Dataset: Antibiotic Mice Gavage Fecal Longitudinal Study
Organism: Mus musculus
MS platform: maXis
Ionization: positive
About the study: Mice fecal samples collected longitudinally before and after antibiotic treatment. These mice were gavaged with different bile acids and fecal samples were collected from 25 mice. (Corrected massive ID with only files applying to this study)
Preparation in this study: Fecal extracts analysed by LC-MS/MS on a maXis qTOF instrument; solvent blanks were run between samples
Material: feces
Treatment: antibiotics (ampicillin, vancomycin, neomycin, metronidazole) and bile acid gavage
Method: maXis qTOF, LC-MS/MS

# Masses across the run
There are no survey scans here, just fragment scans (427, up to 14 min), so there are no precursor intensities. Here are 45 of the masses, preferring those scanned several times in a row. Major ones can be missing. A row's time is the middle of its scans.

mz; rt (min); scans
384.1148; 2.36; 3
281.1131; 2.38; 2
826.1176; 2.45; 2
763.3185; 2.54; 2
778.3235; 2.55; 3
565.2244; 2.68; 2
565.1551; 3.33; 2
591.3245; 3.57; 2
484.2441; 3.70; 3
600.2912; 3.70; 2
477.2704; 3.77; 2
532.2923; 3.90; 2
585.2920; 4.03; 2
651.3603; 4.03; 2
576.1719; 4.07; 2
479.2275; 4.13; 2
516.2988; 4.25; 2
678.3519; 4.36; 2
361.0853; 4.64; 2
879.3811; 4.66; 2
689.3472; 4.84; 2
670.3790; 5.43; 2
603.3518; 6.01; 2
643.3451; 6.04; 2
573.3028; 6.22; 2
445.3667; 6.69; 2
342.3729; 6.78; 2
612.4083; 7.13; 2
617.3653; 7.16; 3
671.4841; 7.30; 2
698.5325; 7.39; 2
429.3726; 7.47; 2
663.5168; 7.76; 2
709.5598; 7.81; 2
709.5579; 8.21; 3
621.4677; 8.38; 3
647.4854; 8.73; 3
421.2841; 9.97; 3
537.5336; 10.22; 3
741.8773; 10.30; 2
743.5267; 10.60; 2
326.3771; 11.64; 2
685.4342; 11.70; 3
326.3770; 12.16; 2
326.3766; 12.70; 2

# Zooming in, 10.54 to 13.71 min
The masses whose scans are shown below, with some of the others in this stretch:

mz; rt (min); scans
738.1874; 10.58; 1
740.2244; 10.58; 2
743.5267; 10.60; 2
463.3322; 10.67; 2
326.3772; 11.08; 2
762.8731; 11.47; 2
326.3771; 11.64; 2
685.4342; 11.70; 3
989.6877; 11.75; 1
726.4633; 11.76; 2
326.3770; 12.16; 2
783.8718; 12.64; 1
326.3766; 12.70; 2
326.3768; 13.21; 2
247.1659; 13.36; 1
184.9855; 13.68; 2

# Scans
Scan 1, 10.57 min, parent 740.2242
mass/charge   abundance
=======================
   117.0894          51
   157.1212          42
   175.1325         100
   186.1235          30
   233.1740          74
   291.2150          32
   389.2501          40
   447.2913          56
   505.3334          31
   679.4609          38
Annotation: No annotation.

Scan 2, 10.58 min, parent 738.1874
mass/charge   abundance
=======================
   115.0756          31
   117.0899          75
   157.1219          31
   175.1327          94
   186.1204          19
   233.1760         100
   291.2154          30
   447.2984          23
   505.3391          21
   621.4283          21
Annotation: Fragments with one fitting formula: 115.0756 C6H11O2+.

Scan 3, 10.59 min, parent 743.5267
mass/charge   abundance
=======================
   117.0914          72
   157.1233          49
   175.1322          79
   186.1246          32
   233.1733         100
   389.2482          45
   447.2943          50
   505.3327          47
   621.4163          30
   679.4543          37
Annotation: Fragments with one fitting formula: 157.1233 C9H17O2+, 117.0914 C6H13O2+.

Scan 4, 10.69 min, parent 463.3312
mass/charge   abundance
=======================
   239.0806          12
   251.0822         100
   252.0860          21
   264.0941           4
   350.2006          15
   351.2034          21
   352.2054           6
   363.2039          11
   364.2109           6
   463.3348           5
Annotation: Tentatively 1,4-bis(octylamino)anthracene-9,10-dione, CCCCCCCCNc1ccc(NCCCCCCCC)c2c1C(=O)c1ccccc1C2=O or a related isomer (C30H42N2O2, [M+H]+). This scan alone may not settle the call.
Fragment ions:
- 463.3348 = precursor
- 350.2006 = C22H26N2O2+•
- 251.0822 = C15H11N2O2+
- 239.0806 = C14H11N2O2+

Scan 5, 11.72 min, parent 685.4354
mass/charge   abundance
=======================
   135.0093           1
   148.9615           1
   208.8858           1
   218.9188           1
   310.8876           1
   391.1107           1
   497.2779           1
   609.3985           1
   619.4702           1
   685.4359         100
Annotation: Ion formula probably C42H63NaO4P+. Another ion of the same compound would help confirm this.

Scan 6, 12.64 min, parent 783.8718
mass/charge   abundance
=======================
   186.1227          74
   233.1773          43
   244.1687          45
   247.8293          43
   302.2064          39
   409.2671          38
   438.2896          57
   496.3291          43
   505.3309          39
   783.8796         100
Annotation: Not annotated.

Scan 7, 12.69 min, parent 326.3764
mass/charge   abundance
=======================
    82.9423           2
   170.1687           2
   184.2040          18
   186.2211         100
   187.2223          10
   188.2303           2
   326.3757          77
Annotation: Candidate ion formulas, none certain: C22H48N+ 0.61.

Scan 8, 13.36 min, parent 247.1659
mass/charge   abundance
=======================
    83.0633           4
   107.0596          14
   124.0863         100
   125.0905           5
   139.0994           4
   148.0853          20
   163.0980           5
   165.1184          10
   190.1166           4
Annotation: Ion formula probably C12H19N6+. The call may need more than this one scan.
Fragment ions:
- 163.0980 = C8H11N4+ loss of C4H8N2
- 124.0863 = C6H10N3+
- 107.0596 = C6H7N2+

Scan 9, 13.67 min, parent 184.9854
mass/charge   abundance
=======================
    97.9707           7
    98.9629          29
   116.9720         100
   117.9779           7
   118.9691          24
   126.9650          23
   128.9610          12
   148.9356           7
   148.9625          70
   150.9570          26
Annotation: Reads as inorganic or metal-containing ion.

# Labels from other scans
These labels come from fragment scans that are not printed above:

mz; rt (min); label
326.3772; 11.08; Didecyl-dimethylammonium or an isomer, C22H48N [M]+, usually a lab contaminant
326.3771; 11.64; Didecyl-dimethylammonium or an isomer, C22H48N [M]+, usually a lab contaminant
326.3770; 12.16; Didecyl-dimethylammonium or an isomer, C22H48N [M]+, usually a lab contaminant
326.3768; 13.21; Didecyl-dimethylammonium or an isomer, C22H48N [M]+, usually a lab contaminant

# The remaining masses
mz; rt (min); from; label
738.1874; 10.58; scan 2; unlabelled
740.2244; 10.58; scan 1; unlabelled
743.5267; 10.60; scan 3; unlabelled
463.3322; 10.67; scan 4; tentatively 1,4-bis(octylamino)anthracene-9,10-dione or an isomer, C30H42N2O2 [M+H]+, usually a lab contaminant
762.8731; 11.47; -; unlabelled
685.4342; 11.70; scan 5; tentatively C42H63NaO4P+
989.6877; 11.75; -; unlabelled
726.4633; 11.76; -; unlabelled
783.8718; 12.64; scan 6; unlabelled
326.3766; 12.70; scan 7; unlabelled
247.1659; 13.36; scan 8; tentatively C12H19N6+
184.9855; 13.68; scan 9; probably an inorganic or metal-containing ion